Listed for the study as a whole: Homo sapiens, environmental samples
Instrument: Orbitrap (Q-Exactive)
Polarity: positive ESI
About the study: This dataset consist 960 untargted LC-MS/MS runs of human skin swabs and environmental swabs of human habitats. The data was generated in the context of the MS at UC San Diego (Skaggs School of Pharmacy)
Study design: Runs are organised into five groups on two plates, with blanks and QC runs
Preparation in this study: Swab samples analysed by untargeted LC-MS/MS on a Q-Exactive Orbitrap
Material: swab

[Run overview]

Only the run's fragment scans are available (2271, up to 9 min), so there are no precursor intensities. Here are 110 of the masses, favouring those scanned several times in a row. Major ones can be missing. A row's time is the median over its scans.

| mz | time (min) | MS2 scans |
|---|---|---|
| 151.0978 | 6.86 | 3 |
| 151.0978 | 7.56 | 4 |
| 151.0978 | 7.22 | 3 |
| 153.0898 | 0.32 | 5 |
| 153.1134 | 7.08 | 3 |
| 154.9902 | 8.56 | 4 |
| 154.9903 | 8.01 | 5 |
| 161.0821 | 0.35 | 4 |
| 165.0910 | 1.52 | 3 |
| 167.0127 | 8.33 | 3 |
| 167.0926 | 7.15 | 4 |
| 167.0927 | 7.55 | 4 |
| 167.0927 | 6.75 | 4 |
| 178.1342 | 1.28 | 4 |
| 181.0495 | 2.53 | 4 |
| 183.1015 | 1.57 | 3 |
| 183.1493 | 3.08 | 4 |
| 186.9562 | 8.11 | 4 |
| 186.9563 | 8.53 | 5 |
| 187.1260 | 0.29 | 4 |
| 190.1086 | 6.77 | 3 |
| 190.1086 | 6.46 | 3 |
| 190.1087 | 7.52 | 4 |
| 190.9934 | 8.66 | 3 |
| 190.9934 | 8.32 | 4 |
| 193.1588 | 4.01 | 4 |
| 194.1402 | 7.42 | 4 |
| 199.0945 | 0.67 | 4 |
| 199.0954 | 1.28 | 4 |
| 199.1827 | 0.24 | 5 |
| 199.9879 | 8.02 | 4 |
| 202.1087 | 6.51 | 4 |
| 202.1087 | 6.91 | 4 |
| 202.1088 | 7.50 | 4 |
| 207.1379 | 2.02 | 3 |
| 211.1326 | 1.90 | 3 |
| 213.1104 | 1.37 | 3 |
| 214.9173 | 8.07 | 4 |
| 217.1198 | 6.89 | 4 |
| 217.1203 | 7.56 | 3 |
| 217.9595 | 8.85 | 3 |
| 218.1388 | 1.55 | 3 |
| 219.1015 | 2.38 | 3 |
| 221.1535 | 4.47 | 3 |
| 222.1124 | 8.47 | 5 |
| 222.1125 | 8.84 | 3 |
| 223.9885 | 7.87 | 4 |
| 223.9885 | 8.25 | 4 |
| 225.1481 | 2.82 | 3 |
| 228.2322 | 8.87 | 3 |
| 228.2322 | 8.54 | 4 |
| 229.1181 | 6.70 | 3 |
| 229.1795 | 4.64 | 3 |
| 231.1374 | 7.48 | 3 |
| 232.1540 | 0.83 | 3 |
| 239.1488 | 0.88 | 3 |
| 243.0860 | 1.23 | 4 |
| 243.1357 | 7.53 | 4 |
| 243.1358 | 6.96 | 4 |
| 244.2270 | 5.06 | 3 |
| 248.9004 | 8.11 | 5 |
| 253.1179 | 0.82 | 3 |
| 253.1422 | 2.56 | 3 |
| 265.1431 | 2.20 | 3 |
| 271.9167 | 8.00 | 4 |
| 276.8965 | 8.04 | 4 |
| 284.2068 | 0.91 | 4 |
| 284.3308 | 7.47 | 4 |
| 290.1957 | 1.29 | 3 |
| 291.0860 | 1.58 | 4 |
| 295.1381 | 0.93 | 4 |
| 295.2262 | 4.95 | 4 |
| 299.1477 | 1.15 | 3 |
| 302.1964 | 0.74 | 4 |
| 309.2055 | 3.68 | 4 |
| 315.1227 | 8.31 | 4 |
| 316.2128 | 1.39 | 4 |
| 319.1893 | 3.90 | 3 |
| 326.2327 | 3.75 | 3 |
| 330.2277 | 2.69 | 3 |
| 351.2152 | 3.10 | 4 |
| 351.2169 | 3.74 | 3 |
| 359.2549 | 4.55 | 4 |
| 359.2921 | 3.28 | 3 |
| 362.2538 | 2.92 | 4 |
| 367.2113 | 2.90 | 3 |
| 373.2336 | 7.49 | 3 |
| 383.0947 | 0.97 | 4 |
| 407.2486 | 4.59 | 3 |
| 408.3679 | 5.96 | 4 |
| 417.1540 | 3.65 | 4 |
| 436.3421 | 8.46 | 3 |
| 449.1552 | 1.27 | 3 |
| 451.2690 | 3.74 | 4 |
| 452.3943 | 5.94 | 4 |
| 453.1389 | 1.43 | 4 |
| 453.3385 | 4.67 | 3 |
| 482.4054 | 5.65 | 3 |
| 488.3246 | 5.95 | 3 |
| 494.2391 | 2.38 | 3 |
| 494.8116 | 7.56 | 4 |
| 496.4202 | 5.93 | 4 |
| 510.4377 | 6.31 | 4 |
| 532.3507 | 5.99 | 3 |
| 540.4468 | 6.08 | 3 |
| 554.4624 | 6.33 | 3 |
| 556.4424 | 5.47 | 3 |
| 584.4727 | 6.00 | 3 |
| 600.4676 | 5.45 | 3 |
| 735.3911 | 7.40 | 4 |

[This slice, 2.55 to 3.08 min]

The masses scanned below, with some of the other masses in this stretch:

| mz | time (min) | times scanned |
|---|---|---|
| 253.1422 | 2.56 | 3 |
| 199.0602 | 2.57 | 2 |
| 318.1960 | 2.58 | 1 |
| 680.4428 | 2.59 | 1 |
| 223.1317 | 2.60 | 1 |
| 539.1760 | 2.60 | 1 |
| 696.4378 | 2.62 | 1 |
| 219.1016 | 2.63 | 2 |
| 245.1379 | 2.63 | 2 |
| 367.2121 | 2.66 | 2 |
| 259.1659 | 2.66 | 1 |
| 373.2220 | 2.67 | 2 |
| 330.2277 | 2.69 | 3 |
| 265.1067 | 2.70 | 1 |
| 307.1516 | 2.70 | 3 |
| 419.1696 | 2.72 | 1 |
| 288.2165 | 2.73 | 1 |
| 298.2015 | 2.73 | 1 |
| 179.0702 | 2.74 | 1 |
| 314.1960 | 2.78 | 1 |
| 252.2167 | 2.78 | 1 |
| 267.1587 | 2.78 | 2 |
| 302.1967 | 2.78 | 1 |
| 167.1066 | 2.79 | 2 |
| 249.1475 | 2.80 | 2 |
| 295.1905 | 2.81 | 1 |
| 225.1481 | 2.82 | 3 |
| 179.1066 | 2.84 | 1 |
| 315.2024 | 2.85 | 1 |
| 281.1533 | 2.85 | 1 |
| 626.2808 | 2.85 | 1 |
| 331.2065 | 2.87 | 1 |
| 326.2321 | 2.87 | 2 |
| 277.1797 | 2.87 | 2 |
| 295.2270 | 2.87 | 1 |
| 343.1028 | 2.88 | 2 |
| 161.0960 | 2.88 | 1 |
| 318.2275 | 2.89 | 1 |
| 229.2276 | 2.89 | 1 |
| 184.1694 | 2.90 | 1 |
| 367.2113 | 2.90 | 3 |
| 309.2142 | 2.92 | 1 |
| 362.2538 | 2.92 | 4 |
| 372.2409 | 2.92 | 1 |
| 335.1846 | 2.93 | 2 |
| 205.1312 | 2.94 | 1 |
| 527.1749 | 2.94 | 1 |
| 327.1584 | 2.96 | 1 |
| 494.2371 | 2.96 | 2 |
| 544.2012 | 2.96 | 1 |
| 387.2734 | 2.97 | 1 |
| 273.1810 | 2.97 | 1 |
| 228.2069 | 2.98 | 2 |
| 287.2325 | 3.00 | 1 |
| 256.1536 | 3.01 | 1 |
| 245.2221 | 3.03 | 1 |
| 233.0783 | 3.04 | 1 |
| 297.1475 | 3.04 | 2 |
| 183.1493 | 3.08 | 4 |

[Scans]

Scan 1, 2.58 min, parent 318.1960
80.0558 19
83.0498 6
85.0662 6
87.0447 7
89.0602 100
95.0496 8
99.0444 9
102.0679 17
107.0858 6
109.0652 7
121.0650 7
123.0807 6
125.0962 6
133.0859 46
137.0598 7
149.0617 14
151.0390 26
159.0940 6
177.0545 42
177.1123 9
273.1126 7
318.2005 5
Small ions: 125.0962 C8H13O+, 123.0807 C8H11O+, 109.0652 C7H9O+, 107.0858 C8H11+, 99.0444 C5H7O2+, 95.0496 C6H7O+, 89.0602 C4H9O2+, 87.0447 C4H7O2+, 83.0498 C5H7O+. Possible markers: 89.0602 (polyethylene glycol unit).

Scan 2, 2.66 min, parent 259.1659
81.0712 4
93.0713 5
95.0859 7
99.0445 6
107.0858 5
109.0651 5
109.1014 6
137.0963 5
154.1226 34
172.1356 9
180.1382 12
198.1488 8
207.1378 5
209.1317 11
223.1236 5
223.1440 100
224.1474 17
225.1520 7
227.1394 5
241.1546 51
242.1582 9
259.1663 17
Likely formula C12H22N2O4 ([M+H]+, ion C12H23N2O4+). (p = 0.88). Likely class: Fatty Acyls.
Peaks:
- 95.0859 = C7H11+
- 99.0445 = C5H7O2+
- 107.0858 = C8H11+
- 109.0651 = C7H9O+
- 109.1014 = C8H13+
- 137.0963 = C9H13O+
- 154.1226 = C9H16NO+
- 180.1382 = C11H18NO+
- 198.1488 = C11H20NO2+
- 223.1440 = C12H19N2O2+
- 227.1394 = C11H19N2O3+
- 241.1546 = C12H21N2O3+
- 259.1663 = C12H23N2O4+ precursor

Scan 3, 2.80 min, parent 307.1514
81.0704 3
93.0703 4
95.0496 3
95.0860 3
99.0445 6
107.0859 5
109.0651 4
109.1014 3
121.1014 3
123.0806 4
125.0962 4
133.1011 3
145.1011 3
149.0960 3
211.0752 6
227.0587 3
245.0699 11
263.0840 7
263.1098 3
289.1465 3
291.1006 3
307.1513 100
Likely formula C15H24O5 ([M+Na]+, ion C15H24NaO5+). (p = 0.79).
Peaks:
- 81.0704 = C6H9+
- 93.0703 = C7H9+
- 95.0496 = C6H7O+
- 95.0860 = C7H11+
- 99.0445 = C5H7O2+
- 107.0859 = C8H11+
- 109.0651 = C7H9O+
- 109.1014 = C8H13+
- 121.1014 = C9H13+
- 123.0806 = C8H11O+
- 125.0962 = C8H13O+
- 133.1011 = C10H13+
- 145.1011 = C11H13+
- 149.0960 = C10H13O+
- 307.1513 = C15H24NaO5+ precursor

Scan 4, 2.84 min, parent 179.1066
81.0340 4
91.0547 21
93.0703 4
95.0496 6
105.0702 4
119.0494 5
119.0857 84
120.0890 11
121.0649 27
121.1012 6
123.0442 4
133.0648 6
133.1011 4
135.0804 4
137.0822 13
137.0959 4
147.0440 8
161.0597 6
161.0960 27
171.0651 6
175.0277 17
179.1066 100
Ion formula C11H15O2+; adduct and structure open. (p = 1.00).
Peaks:
- 81.0340 = C5H5O+
- 91.0547 = C7H7+
- 93.0703 = C7H9+
- 95.0496 = C6H7O+
- 105.0702 = C8H9+
- 119.0494 = C8H7O+
- 119.0857 = C9H11+
- 121.0649 = C8H9O+
- 121.1012 = C9H13+
- 123.0442 = C7H7O2+
- 133.0648 = C9H9O+
- 133.1011 = C10H13+
- 135.0804 = C9H11O+
- 137.0959 = C9H13O+
- 161.0960 = C11H13O+
- 179.1066 = C11H15O2+ precursor

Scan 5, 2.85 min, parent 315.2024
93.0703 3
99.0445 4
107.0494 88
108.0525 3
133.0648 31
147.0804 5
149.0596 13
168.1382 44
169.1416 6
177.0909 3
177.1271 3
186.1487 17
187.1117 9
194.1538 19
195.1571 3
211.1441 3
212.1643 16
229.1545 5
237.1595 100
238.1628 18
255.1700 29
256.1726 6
Best ion formula, uncertain: C14H27N4O4+. This spectrum alone may not be enough to confirm it. (p = 0.56).
Peaks:
- 107.0494 = C7H7O+
- 133.0648 = C9H9O+
- 147.0804 = C10H11O+
- 149.0596 = C9H9O2+
- 168.1382 = C10H18NO+
- 186.1487 = C10H20NO2+
- 194.1538 = C12H20NO+
- 212.1643 = C12H22NO2+
- 229.1545 = C11H21N2O3+
- 237.1595 = C13H21N2O2+
- 255.1700 = C13H23N2O3+

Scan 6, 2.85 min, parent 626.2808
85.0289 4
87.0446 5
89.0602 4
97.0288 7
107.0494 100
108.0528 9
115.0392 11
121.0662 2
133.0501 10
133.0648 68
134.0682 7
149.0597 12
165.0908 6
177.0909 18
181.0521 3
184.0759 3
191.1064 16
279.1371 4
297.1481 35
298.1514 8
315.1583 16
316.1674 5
Likely formula C30H40O13 ([M+NH4]+, ion C30H44NO13+). (p = 1.00). Likely class: Diarylheptanoids.
Chance of each structure for C30H40O13 [M+NH4]+:
- O=C(CCc1ccc(O)cc1)CC(CCc1ccc(O)cc1)OC1OC(CO)C(O)C(O)C1OC1OCC(O)(CO)C1O: 5%
- O=C(CCc1ccc(O)cc1)CC(CCc1ccc(O)cc1)OC1OC(COC2OC(CO)C(O)C2O)C(O)C(O)C1O: 4%
- O=C(CCc1ccc(O)cc1)CC(CCc1ccc(O)cc1)OC1OC(COC2OCC(O)(CO)C2O)C(O)C(O)C1O: 4%
- O=C(CCc1ccc(O)cc1)CC(CCc1ccc(O)cc1)OC1OCC(O)C(OC2OC(CO)C(O)C(O)C2O)C1O: 3%
- not listed: 84%
Peaks:
- 87.0446 = C4H7O2+
- 97.0288 = C5H5O2+
- 107.0494 = C7H7O+
- 115.0392 = C5H7O3+
- 133.0501 = C5H9O4+
- 133.0648 = C9H9O+
- 149.0597 = C9H9O2+
- 165.0908 = C10H13O2+
- 177.0909 = C11H13O2+
- 191.1064 = C12H15O2+
- 297.1481 = C19H21O3+
- 315.1583 = C19H23O4+

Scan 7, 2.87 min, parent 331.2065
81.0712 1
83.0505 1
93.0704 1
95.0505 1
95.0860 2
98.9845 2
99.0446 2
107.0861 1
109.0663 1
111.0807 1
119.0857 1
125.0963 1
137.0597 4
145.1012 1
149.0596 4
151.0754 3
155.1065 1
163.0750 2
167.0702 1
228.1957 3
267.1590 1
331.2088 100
Small ions: 155.1065 C9H15O2+, 145.1012 C11H13+, 125.0963 C8H13O+, 119.0857 C9H11+, 111.0807 C7H11O+, 107.0861 C8H11+, 99.0446 C5H7O2+, 95.0860 C7H11+, 93.0704 C7H9+.

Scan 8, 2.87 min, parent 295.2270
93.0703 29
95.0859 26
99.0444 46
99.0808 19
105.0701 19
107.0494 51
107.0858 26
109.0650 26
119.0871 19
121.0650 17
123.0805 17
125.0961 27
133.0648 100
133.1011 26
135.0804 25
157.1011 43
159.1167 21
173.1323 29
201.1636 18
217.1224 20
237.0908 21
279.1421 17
Likely formula C18H30O3 ([M+H]+, ion C18H31O3+). (p = 0.86).
Peaks:
- 93.0703 = C7H9+
- 95.0859 = C7H11+
- 99.0444 = C5H7O2+
- 99.0808 = C6H11O+
- 105.0701 = C8H9+
- 107.0494 = C7H7O+
- 107.0858 = C8H11+
- 109.0650 = C7H9O+
- 121.0650 = C8H9O+
- 123.0805 = C8H11O+
- 125.0961 = C8H13O+
- 133.0648 = C9H9O+
- 133.1011 = C10H13+
- 135.0804 = C9H11O+
- 157.1011 = C12H13+
- 159.1167 = C12H15+
- 201.1636 = C15H21+

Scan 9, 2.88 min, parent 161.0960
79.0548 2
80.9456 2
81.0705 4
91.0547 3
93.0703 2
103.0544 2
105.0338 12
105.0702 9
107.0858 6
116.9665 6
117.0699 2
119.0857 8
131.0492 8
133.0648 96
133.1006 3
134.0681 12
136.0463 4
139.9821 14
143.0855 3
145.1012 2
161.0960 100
Best ion formula, uncertain: C11H13O+. (p = 0.89).
Peaks:
- 81.0705 = C6H9+
- 105.0338 = C7H5O+
- 105.0702 = C8H9+
- 107.0858 = C8H11+
- 119.0857 = C9H11+
- 131.0492 = C9H7O+
- 133.0648 = C9H9O+
- 161.0960 = C11H13O+ precursor

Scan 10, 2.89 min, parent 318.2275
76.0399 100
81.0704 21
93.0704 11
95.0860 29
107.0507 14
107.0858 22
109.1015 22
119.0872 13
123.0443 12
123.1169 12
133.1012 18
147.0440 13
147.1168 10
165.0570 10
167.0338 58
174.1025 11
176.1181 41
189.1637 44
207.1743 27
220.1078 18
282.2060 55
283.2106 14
Best ion formula, uncertain: C16H32NO5+. (p = 0.51).
Peaks:
- 76.0399 = C2H6NO2+
- 81.0704 = C6H9+
- 93.0704 = C7H9+
- 95.0860 = C7H11+
- 107.0858 = C8H11+
- 109.1015 = C8H13+
- 123.0443 = C7H7O2+
- 123.1169 = C9H15+
- 133.1012 = C10H13+
- 147.0440 = C9H7O2+
- 147.1168 = C11H15+
- 189.1637 = C14H21+
- 207.1743 = C14H23O+
- 282.2060 = C16H28NO3+

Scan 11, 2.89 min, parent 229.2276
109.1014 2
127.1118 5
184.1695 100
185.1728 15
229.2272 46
Likely N-[3-(dimethylamino)propyl]octanamide, CCCCCCCC(=O)NCCCN(C)C (C13H28N2O, [M+H]+). (p = 0.78). Likely class: Fatty Acyls.
Chance of each structure for C13H28N2O [M+H]+:
- N-[3-(dimethylamino)propyl]octanamide, CCCCCCCC(=O)NCCCN(C)C: 78%
- not listed: 22%
Peaks:
- 127.1118 = C8H15O+
- 184.1695 = C11H22NO+
- 229.2272 = C13H29N2O+ precursor

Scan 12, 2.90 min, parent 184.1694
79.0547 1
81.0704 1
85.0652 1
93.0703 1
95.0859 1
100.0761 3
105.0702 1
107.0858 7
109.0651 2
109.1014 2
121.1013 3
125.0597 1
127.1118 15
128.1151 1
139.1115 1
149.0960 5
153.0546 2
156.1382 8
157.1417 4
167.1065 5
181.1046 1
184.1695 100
Best ion formula, uncertain: C11H22NO+. May be an in-source fragment. (p = 0.64).
Peaks:
- 79.0547 = C6H7+
- 81.0704 = C6H9+
- 85.0652 = C5H9O+
- 93.0703 = C7H9+
- 95.0859 = C7H11+
- 100.0761 = C5H10NO+
- 107.0858 = C8H11+
- 109.1014 = C8H13+
- 121.1013 = C9H13+
- 127.1118 = C8H15O+
- 139.1115 = C9H15O+
- 156.1382 = C9H18NO+
- 184.1695 = C11H22NO+ precursor

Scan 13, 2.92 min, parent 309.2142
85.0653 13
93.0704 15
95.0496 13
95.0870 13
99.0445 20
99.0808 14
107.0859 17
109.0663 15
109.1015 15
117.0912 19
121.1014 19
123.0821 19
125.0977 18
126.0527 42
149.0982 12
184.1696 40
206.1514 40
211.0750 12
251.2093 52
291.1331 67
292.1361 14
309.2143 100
Ion formula C15H30N2NaO3+; adduct and structure open. (p = 0.93). Likely class: Carboxylic acids and derivatives. Another ion of the same compound would help confirm this.
Peaks:
- 85.0653 = C5H9O+
- 93.0704 = C7H9+
- 95.0496 = C6H7O+
- 99.0445 = C5H7O2+
- 99.0808 = C6H11O+
- 107.0859 = C8H11+
- 109.1015 = C8H13+
- 117.0912 = C6H13O2+
- 121.1014 = C9H13+
- 126.0527 = C4H9NNaO2+
- 184.1696 = C11H22NO+
- 206.1514 = C11H21NNaO+
- 251.2093 = C13H28N2NaO+
- 309.2143 = C15H30N2NaO3+ precursor

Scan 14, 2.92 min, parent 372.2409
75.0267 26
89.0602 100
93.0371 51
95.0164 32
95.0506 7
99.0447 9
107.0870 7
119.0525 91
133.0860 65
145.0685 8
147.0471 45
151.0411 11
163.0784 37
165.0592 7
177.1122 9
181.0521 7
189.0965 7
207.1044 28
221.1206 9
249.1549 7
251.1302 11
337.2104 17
Small ions: 133.0860 C6H13O3+, 99.0447 C5H7O2+, 89.0602 C4H9O2+. Possible markers: 133.0860 (polyethylene glycol unit), 89.0602 (polyethylene glycol unit).

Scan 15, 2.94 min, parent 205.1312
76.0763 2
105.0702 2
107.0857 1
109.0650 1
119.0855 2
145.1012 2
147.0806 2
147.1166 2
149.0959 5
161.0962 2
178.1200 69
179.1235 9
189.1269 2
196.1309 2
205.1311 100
Best ion formula, uncertain: C10H18N2NaO+. (p = 0.85).
Peaks:
- 149.0959 = C10H13O+
- 178.1200 = C9H17NNaO+
- 205.1311 = C10H18N2NaO+ precursor

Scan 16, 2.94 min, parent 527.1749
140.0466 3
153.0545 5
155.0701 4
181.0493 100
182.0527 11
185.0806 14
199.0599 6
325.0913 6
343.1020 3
Tentatively COc1cc(C(=O)OCC2OC(Oc3cc(OC)c(OC)c(OC)c3)C(O)C(O)C2O)cc(OC)c1O or a related isomer (C24H30O13, [M+H]+). (p = 0.53). Likely class: Tannins.
Chance of each structure for C24H30O13 [M+H]+:
- COc1cc(C(=O)OCC2OC(Oc3cc(OC)c(OC)c(OC)c3)C(O)C(O)C2O)cc(OC)c1O: 12%
- COc1cc(OC)c(OC2OC(COC(=O)c3cc(OC)c(O)c(OC)c3)C(O)C(O)C2O)c(OC)c1 (in silico): 4%
- not listed: 84%
Peaks:
- 153.0545 = C8H9O3+
- 181.0493 = C9H9O4+
- 185.0806 = C9H13O4+
- 199.0599 = C9H11O5+
- 325.0913 = C15H17O8+

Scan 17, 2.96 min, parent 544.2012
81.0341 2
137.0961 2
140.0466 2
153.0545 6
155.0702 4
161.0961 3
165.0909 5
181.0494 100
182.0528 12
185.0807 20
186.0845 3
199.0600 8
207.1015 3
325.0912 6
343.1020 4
Comes out with scan 16, and the two masses fit one molecule, C24H30O13, as [M+H]+ there and [M+NH4]+ here. Tentatively COc1cc(C(=O)OCC2OC(Oc3cc(OC)c(OC)c(OC)c3)C(O)C(O)C2O)cc(OC)c1O or a related isomer (C24H30O13, [M+NH4]+). (p = 0.53). Likely class: Tannins.
Chance of each structure for C24H30O13 [M+NH4]+:
- COc1cc(C(=O)OCC2OC(Oc3cc(OC)c(OC)c(OC)c3)C(O)C(O)C2O)cc(OC)c1O: 38%
- not listed: 62%
Peaks:
- 153.0545 = C8H9O3+
- 165.0909 = C10H13O2+
- 181.0494 = C9H9O4+
- 185.0807 = C9H13O4+
- 199.0600 = C9H11O5+
- 325.0912 = C15H17O8+
- 343.1020 = C15H19O9+

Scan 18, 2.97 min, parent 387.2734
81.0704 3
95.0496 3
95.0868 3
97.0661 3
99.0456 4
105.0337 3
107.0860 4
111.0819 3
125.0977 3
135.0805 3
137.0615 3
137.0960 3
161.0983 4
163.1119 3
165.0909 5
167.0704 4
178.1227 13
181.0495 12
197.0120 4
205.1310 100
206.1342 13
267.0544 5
Ion formula C20H36N4NaO2+; adduct and structure open. This scan alone may not settle the call. (p = 0.94).
Peaks:
- 165.0909 = C10H13O2+
- 178.1227 = C11H16NO+
- 205.1310 = C10H18N2NaO+

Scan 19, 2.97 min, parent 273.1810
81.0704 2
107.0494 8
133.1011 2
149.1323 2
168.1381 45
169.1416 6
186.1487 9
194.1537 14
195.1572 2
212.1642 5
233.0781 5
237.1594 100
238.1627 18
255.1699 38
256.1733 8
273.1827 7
Best ion formula, uncertain: C13H25N2O4+. (p = 0.62).
Peaks:
- 107.0494 = C7H7O+
- 168.1381 = C10H18NO+
- 186.1487 = C10H20NO2+
- 194.1537 = C12H20NO+
- 212.1642 = C12H22NO2+
- 237.1594 = C13H21N2O2+
- 255.1699 = C13H23N2O3+
- 273.1827 = C13H25N2O4+ precursor

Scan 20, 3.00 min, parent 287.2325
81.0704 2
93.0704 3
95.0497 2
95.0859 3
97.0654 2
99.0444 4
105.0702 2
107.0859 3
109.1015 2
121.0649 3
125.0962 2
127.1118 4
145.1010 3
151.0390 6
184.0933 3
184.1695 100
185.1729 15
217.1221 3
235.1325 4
Likely carboxymethyl-dimethyl-[3-(octanoylamino)propyl]azanium, CCCCCCCC(=O)NCCC[N+](C)(C)CC(=O)[O-] (C15H30N2O3, [M+H]+). (p = 0.73). Likely class: Carboxylic acids and derivatives.
Chance of each structure for C15H30N2O3 [M+H]+:
- carboxymethyl-dimethyl-[3-(octanoylamino)propyl]azanium, CCCCCCCC(=O)NCCC[N+](C)(C)CC(=O)[O-]: 73%
- not listed: 27%
Peaks:
- 127.1118 = C8H15O+
- 184.1695 = C11H22NO+

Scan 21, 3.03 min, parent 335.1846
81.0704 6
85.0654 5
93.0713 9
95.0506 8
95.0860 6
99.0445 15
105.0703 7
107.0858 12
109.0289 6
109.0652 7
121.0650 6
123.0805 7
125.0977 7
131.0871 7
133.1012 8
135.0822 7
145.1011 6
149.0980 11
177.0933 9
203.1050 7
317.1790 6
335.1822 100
Small ions: 145.1011 C11H13+, 133.1012 C10H13+, 123.0805 C8H11O+, 121.0650 C8H9O+, 109.0652 C7H9O+, 109.0289 C6H5O2+, 107.0858 C8H11+, 105.0703 C8H9+, 99.0445 C5H7O2+, 95.0860 C7H11+, 85.0654 C5H9O+, 81.0704 C6H9+.

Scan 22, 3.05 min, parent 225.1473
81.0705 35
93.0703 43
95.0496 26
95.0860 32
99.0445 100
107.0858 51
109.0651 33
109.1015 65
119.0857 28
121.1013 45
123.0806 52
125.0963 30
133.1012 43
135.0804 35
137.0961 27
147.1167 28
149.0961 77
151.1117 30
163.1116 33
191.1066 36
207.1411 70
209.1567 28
Likely formula C13H20O3 ([M+H]+, ion C13H21O3+). (p = 0.88).
Peaks:
- 81.0705 = C6H9+
- 93.0703 = C7H9+
- 95.0496 = C6H7O+
- 95.0860 = C7H11+
- 99.0445 = C5H7O2+
- 107.0858 = C8H11+
- 109.0651 = C7H9O+
- 109.1015 = C8H13+
- 119.0857 = C9H11+
- 121.1013 = C9H13+
- 123.0806 = C8H11O+
- 125.0963 = C8H13O+
- 133.1012 = C10H13+
- 135.0804 = C9H11O+
- 137.0961 = C9H13O+
- 147.1167 = C11H15+
- 149.0961 = C10H13O+
- 151.1117 = C10H15O+
- 163.1116 = C11H15O+
- 191.1066 = C12H15O2+

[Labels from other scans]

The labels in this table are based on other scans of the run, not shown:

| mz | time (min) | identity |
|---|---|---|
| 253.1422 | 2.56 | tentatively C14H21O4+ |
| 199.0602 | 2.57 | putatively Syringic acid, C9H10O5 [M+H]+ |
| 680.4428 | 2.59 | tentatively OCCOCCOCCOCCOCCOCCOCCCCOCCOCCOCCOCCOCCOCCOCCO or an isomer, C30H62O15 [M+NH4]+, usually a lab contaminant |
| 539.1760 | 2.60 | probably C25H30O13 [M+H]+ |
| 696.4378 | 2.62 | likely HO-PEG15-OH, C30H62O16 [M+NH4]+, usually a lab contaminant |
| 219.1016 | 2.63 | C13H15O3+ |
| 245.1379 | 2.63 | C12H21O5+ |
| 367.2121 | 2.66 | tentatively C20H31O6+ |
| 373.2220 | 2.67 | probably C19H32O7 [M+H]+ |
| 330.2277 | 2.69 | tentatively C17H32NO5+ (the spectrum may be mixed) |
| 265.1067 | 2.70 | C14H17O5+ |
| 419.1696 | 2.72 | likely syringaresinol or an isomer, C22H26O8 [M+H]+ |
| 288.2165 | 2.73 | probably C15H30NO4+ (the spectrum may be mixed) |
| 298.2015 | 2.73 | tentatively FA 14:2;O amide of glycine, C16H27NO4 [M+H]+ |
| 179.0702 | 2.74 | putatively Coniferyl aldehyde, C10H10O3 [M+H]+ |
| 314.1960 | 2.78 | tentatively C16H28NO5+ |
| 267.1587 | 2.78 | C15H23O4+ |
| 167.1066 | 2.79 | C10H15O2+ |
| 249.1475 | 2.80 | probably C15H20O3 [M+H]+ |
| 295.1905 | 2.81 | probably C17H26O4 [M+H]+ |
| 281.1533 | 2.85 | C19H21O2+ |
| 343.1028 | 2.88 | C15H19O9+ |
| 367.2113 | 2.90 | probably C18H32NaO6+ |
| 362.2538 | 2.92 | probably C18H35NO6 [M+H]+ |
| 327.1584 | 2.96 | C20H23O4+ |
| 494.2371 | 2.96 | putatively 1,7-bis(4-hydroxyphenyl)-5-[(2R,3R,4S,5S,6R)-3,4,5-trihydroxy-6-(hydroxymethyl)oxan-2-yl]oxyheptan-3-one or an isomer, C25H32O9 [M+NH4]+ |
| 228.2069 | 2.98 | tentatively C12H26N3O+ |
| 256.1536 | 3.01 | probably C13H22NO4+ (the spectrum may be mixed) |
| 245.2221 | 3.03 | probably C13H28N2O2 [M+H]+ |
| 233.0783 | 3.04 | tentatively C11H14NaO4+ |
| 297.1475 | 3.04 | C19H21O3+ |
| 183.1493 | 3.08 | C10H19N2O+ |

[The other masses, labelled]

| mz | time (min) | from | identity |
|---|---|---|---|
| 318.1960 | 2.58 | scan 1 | unknown |
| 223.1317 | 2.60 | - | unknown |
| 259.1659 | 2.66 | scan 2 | probably C12H22N2O4 [M+H]+ |
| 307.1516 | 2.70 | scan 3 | probably C15H24O5 [M+Na]+ |
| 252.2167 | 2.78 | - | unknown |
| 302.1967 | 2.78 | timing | probably [M+NH4]+ of the molecule that gives 307.1516 (C15H24O5) |
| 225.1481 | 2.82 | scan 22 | probably C13H20O3 [M+H]+ |
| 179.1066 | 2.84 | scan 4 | C11H15O2+ |
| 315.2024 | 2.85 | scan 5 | tentatively C14H27N4O4+ |
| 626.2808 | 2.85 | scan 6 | probably C30H40O13 [M+NH4]+ |
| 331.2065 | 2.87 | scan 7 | unknown |
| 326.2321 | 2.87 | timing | probably [M+H-2H2O]+ of the molecule that gives 362.2538 (C18H35NO6) |
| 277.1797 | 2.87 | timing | probably [M+H-H2O]+ of the molecule that gives 295.1905 (C17H26O4) |
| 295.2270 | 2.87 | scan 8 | probably C18H30O3 [M+H]+ |
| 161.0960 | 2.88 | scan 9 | tentatively C11H13O+ |
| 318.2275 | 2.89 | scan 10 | tentatively C16H32NO5+ |
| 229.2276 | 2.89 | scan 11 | likely N-[3-(dimethylamino)propyl]octanamide, C13H28N2O [M+H]+, usually a lab contaminant |
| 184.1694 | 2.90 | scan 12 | tentatively C11H22NO+ |
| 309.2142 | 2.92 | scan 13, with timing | probably [M+Na]+ of the molecule that gives 287.2325 (C15H30N2O3), usually a lab contaminant |
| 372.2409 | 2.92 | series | probably an ethoxylated polymer, in a series with steps of C2H4O |
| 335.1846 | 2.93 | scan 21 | unknown |
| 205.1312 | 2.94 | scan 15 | tentatively C10H18N2NaO+ |
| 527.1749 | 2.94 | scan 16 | tentatively COc1cc(C(=O)OCC2OC(Oc3cc(OC)c(OC)c(OC)c3)C(O)C(O)C2O)cc(OC)c1O or an isomer, C24H30O13 [M+H]+ |
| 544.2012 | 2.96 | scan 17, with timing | probably [M+NH4]+ of the molecule that gives 527.1749 (C24H30O13) |
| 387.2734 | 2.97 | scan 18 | probably C20H36N4NaO2+ |
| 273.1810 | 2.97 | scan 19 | tentatively C13H25N2O4+ |
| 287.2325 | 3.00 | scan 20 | likely carboxymethyl-dimethyl-[3-(octanoylamino)propyl]azanium, C15H30N2O3 [M+H]+, usually a lab contaminant |

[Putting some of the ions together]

- At 2.70 min, 2 masses probably come from one molecule, C15H24O5: 307.1516 [M+Na]+ and 302.1967 [M+NH4]+.
- At 2.81 min, 2 masses probably come from one molecule, C17H26O4: 295.1905 [M+H]+ and 277.1797 [M+H-H2O]+.
- At 2.92 min, 2 masses probably come from one molecule, C18H35NO6: 362.2538 [M+H]+ and 326.2321 [M+H-2H2O]+.
- At 2.94 min, 2 masses probably come from one molecule, tentatively COc1cc(C(=O)OCC2OC(Oc3cc(OC)c(OC)c(OC)c3)C(O)C(O)C2O)cc(OC)c1O or an isomer (C24H30O13): 527.1749 [M+H]+ and 544.2012 [M+NH4]+.
- At 3.00 min, 2 masses probably come from one molecule, likely carboxymethyl-dimethyl-[3-(octanoylamino)propyl]azanium (C15H30N2O3), usually a lab contaminant: 287.2325 [M+H]+ and 309.2142 [M+Na]+.